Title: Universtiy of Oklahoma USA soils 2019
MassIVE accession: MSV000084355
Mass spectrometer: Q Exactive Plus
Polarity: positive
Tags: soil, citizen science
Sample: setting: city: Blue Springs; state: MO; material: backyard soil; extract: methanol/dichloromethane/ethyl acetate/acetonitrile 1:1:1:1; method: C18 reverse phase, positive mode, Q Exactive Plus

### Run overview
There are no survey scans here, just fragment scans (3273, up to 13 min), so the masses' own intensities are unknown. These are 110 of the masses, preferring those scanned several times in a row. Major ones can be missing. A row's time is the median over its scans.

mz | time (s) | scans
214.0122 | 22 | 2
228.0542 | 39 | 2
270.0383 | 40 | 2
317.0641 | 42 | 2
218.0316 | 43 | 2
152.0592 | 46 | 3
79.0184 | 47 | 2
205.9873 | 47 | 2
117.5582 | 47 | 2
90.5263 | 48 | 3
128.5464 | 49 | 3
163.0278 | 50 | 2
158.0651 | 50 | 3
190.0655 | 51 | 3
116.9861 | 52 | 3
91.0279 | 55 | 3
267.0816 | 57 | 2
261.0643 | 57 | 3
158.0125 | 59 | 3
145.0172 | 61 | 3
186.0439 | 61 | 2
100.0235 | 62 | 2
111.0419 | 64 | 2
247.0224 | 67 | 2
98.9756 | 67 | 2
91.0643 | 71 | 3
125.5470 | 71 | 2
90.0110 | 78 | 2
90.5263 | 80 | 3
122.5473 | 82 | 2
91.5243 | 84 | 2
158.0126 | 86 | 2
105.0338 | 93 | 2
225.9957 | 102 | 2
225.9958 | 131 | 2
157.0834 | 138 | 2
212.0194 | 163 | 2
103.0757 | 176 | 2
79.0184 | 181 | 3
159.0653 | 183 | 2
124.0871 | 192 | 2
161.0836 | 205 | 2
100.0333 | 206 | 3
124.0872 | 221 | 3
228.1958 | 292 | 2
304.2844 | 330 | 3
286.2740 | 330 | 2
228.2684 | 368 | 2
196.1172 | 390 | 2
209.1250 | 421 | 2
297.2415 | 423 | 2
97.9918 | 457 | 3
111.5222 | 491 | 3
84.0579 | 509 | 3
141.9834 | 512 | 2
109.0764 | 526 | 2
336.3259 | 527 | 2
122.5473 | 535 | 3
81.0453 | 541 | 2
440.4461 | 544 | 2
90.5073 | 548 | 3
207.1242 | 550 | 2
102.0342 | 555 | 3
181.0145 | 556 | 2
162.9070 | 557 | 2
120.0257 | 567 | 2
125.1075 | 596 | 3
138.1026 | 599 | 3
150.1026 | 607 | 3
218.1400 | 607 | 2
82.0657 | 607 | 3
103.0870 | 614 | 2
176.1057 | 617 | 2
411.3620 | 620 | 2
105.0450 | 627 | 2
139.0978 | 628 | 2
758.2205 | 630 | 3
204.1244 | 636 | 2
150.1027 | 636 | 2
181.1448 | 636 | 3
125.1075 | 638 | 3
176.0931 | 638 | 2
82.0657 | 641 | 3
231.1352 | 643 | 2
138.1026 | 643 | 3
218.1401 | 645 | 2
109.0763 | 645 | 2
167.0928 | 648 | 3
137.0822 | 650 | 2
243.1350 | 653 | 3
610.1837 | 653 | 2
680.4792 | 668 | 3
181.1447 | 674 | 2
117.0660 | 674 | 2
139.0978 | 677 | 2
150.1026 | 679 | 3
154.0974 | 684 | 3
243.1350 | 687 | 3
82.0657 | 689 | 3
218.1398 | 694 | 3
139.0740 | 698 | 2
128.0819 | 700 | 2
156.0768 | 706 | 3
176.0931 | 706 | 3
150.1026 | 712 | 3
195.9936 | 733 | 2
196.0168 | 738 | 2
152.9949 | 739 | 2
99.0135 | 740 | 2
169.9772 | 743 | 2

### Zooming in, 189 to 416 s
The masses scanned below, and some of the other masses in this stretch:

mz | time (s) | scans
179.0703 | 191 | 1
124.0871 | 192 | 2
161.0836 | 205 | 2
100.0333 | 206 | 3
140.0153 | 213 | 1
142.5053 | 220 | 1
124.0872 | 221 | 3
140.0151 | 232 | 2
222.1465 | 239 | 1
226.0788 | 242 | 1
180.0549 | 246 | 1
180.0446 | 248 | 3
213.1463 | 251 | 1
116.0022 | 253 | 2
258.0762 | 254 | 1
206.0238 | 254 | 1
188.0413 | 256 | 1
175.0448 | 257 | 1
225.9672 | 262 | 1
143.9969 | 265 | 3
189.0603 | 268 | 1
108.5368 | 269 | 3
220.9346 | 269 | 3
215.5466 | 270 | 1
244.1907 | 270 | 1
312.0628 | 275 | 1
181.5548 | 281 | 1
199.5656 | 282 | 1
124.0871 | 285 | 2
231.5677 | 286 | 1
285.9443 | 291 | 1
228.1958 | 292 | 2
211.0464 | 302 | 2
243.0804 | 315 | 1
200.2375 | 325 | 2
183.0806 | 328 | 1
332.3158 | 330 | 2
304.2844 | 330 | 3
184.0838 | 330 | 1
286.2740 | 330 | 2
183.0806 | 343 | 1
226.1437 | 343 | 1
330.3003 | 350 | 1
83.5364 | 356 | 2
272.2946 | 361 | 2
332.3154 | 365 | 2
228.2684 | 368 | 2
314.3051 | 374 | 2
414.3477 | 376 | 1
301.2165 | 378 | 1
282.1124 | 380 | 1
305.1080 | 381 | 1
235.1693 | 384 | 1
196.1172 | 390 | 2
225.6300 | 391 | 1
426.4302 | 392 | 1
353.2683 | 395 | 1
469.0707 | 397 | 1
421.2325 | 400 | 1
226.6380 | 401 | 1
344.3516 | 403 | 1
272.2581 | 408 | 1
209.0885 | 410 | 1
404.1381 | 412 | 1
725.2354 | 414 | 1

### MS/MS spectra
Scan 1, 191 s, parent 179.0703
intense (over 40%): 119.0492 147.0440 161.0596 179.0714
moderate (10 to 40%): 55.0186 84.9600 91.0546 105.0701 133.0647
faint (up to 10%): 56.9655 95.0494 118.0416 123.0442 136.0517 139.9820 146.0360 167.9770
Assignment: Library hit: Coniferyl aldehyde; C10H10O3; [M+H]+; COc1cc(C=CC=O)ccc1O. Regioisomers cannot be ruled out by MS2. Belongs to Benzenoids / Phenols.
Annotated peaks: 55.0186 C3H3O+; 91.0546 C7H7+ benzyl/tropylium; 95.0494 C6H7O+; 105.0701 C8H9+; 119.0492 C8H7O+; 123.0442 C7H7O2+ (*c1ccc(O)c(OC)c1); 133.0647 C9H9O+; 147.0440 C9H7O2+ coumaroyl acylium; 161.0596 C10H9O2+; 179.0714 precursor

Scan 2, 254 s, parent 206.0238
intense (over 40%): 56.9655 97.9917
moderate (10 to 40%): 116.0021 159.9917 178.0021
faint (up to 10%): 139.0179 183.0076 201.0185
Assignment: Reads as calcium adduct ion (CaC7H8N3O2+). Confidence 0.76.

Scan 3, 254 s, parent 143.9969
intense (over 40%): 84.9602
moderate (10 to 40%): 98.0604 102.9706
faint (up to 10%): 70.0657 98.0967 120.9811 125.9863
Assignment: Likely inorganic or metal-containing ion. This scan alone may not settle the call. Confidence 0.78.

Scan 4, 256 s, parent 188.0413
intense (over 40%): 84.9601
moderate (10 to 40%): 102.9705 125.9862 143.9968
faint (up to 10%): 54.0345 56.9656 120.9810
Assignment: Likely inorganic or metal-containing ion. Confidence 0.80.

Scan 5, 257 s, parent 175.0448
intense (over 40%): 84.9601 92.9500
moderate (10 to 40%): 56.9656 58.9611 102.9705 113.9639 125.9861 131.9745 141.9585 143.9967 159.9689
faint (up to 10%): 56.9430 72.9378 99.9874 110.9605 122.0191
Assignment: Likely inorganic or metal-containing ion. Confidence 0.80.

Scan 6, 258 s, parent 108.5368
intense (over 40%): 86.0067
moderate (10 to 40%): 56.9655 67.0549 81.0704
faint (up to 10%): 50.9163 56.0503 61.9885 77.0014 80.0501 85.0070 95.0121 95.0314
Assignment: No confident match or formula.

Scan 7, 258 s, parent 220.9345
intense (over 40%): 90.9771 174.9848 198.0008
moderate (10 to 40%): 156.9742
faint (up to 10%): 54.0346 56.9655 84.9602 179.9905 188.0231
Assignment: Likely inorganic or metal-containing ion. Confidence 0.80.

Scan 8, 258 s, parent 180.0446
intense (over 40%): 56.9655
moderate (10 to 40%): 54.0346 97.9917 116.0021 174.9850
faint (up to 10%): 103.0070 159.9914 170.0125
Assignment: Reads as calcium adduct ion (CaC6H10N3O+). Confidence 0.59.

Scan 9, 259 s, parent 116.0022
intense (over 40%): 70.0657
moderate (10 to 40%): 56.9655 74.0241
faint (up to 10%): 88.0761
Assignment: Unassigned.

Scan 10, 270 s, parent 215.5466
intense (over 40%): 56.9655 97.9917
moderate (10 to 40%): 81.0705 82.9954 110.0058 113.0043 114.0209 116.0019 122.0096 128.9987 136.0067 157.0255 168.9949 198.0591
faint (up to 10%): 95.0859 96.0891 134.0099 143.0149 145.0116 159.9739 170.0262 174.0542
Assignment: Unassigned.

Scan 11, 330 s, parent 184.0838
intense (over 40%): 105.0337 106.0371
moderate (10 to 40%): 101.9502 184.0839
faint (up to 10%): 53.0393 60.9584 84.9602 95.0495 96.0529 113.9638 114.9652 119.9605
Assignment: Composition C13H11O+; not identified further. The selected precursor is its M+1 isotope peak.

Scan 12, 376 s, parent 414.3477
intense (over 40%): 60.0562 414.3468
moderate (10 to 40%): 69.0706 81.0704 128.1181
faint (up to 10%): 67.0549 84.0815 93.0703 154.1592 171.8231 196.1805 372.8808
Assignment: Tentative composition C26H44N3O+. Confidence 0.59.
Annotated peaks: 67.0549 C5H7+; 69.0706 C5H9+; 81.0704 C6H9+; 84.0815 C5H10N+; 93.0703 C7H9+; 128.1181 C6H14N3+; 154.1592 C10H20N+; 196.1805 C11H22N3+; 414.3468 precursor
Candidates for C26H43N3O [M+H]+, with the chance of each: CCCCCCC1CCC2CC3=C(CCCC4CCNC(N)=N4)C(=O)CC31C2(C)C (43%); CC1(C)CCCC2(C)C3=C(CCC12)C1(C)CCC2(C)NC(N)=NCC2C1(C)CC3O (4%); something else (53%)

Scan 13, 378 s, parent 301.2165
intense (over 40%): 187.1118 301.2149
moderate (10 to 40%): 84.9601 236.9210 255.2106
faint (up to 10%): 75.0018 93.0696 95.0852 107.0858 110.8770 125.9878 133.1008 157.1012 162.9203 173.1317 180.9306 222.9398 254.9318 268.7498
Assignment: Composition C20H29O2+; not identified further. Confidence 0.92.
Annotated peaks: 93.0696 C7H9+; 95.0852 C7H11+; 107.0858 C8H11+; 133.1008 C10H13+; 157.1012 C12H13+; 187.1118 C13H15O+; 255.2106 C19H27+; 301.2149 precursor

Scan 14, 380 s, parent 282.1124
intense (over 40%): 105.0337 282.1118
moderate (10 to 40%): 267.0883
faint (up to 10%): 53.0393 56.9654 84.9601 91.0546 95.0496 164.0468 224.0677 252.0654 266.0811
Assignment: C17H16NO3+; most likely C17H15NO3 as [M+H]+. No structure assigned. Confidence 0.82.
Annotated peaks: 53.0393 C4H5+; 91.0546 C7H7+; 95.0496 C6H7O+; 105.0337 C7H5O+; 164.0468 C9H8O3+•; 266.0811 C16H12NO3+; 267.0883 C16H13NO3+•; 282.1118 precursor
Candidates for C17H15NO3 [M+H]+, with the chance of each: 5-(2,5-dimethoxyphenyl)-2-phenyl-1,3-oxazole, COc1ccc(OC)c(-c2cnc(-c3ccccc3)o2)c1 (9%); 5-(2,4-dimethoxyphenyl)-2-phenyl-1,3-oxazole, COc1ccc(-c2cnc(-c3ccccc3)o2)c(OC)c1 (7%); something else (84%)

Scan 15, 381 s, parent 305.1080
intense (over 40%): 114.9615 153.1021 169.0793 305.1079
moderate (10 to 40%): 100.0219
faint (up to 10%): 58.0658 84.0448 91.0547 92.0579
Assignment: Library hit: diazinon; C12H21N2O3PS; [M+H]+; CCOP(=S)(OCC)Oc1cc(C)nc(C(C)C)n1. Belongs to Organic thiophosphoric acids and derivatives.
Annotated peaks: 100.0219 C4H6NS+; 114.9615 H4O3PS+; 169.0793 C8H13N2S+; 305.1079 precursor

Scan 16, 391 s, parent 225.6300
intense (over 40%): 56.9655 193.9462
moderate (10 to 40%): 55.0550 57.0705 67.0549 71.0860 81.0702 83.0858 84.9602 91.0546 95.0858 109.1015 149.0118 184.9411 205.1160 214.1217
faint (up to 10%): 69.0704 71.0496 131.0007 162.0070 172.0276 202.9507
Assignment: No annotation.

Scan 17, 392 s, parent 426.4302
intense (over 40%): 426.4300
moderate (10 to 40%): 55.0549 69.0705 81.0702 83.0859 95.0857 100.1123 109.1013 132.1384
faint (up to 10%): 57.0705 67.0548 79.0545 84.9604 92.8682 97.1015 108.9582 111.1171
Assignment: Tentative composition C27H56NO2+. Confidence 0.86.
Annotated peaks: 55.0549 C4H7+; 57.0705 C4H9+; 67.0548 C5H7+; 69.0705 C5H9+; 79.0545 C6H7+; 81.0702 C6H9+; 83.0859 C6H11+; 95.0857 C7H11+; 97.1015 C7H13+; 100.1123 C6H14N+; 109.1013 C8H13+; 111.1171 C8H15+; 132.1384 C7H18NO+; 426.4300 precursor

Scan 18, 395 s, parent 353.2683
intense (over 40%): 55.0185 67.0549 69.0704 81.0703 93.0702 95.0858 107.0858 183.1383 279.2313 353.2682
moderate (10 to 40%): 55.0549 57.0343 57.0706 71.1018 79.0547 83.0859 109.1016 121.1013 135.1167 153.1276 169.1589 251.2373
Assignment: Tentatively the lipid MG 18:2;O (C21H38O5, [M+H-H2O]+). Confidence 0.52.
Annotated peaks: 55.0185 C3H3O+; 55.0549 C4H7+; 57.0343 C3H5O+; 57.0706 C4H9+; 67.0549 C5H7+; 69.0704 C5H9+; 79.0547 C6H7+; 81.0703 C6H9+; 83.0859 C6H11+; 93.0702 C7H9+; 95.0858 C7H11+; 107.0858 C8H11+; 109.1016 C8H13+; 121.1013 C9H13+; 135.1167 C10H15+; 153.1276 C10H17O+; 169.1589 C11H21O+; 183.1383 C11H19O2+; 251.2373 C17H31O+; 279.2313 C18H31O2+; 353.2682 precursor

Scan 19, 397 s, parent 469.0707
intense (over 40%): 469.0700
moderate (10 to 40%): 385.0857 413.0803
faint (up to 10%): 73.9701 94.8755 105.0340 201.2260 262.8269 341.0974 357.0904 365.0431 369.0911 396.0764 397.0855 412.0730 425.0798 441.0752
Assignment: Tentative composition C30H13O6+. Confidence 0.80.

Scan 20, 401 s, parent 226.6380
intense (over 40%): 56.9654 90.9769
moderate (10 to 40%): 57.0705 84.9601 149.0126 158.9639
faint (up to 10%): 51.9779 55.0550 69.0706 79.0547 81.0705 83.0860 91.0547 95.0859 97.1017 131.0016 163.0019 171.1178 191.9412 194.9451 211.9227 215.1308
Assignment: No annotation.

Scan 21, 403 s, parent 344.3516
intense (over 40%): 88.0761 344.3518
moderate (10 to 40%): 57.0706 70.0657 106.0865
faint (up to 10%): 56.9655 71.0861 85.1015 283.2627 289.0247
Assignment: Composition C21H46NO2+; not identified further. Confidence 1.00.
Annotated peaks: 57.0706 C4H9+; 71.0861 C5H11+; 85.1015 C6H13+; 344.3518 precursor

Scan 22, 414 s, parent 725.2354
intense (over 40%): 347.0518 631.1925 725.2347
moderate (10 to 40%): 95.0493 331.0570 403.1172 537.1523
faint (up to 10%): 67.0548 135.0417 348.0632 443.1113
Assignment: Low-mass fragments fit 95.0493 C6H7O+, 67.0548 C5H7+.

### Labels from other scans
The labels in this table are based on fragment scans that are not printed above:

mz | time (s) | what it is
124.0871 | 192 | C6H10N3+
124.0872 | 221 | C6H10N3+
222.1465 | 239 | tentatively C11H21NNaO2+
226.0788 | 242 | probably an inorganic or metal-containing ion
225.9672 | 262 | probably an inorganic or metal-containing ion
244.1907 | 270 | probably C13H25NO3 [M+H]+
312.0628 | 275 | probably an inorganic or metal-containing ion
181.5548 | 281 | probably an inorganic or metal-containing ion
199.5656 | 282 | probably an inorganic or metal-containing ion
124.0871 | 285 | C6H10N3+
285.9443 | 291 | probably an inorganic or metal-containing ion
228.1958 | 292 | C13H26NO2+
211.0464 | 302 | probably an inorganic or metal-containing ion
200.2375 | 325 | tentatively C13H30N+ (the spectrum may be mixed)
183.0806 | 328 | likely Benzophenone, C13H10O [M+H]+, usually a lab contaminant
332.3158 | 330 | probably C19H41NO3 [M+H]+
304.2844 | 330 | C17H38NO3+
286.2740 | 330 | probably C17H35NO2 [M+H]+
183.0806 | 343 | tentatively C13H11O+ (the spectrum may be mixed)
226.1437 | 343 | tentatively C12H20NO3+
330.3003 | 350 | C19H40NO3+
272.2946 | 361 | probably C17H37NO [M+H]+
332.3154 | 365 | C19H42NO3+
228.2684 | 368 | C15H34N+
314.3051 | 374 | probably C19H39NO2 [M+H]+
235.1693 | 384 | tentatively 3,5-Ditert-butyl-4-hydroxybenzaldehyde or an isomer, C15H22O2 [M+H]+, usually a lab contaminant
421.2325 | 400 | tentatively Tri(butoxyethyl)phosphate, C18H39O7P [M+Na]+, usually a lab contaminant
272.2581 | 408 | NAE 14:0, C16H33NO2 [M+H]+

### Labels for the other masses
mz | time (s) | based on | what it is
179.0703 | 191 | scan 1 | putatively Coniferyl aldehyde, C10H10O3 [M+H]+
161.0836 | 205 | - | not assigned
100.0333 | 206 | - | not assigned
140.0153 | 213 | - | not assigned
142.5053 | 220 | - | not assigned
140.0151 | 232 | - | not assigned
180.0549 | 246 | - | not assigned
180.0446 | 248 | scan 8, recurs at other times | probably a calcium adduct ion (perhaps background, or a peak's tail)
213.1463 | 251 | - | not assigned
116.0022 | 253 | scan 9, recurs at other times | not assigned (perhaps background, or a peak's tail)
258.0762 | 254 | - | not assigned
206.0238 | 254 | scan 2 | probably a calcium adduct ion
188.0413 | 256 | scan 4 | probably an inorganic or metal-containing ion
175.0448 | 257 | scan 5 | probably an inorganic or metal-containing ion
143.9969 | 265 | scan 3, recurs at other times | probably an inorganic or metal-containing ion (perhaps background, or a peak's tail)
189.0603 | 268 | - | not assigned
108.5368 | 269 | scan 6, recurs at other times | not assigned (perhaps background, or a peak's tail)
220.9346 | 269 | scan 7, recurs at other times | probably an inorganic or metal-containing ion (perhaps background, or a peak's tail)
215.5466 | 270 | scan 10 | not assigned
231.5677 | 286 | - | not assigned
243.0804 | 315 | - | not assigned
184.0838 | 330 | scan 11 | perhaps an isotope peak of C13H11O+
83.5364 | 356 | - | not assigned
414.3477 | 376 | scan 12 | tentatively C26H44N3O+
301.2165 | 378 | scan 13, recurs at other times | C20H29O2+ (perhaps background, or a peak's tail)
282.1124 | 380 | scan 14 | probably C17H15NO3 [M+H]+
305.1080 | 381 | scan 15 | putatively diazinon, C12H21N2O3PS [M+H]+
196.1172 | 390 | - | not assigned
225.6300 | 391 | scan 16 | not assigned
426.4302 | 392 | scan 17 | tentatively C27H56NO2+
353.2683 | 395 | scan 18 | tentatively MG 18:2;O, C21H38O5 [M+H-H2O]+
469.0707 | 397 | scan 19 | tentatively C30H13O6+
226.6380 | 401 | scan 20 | not assigned
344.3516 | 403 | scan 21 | C21H46NO2+
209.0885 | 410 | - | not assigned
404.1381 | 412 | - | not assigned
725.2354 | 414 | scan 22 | not assigned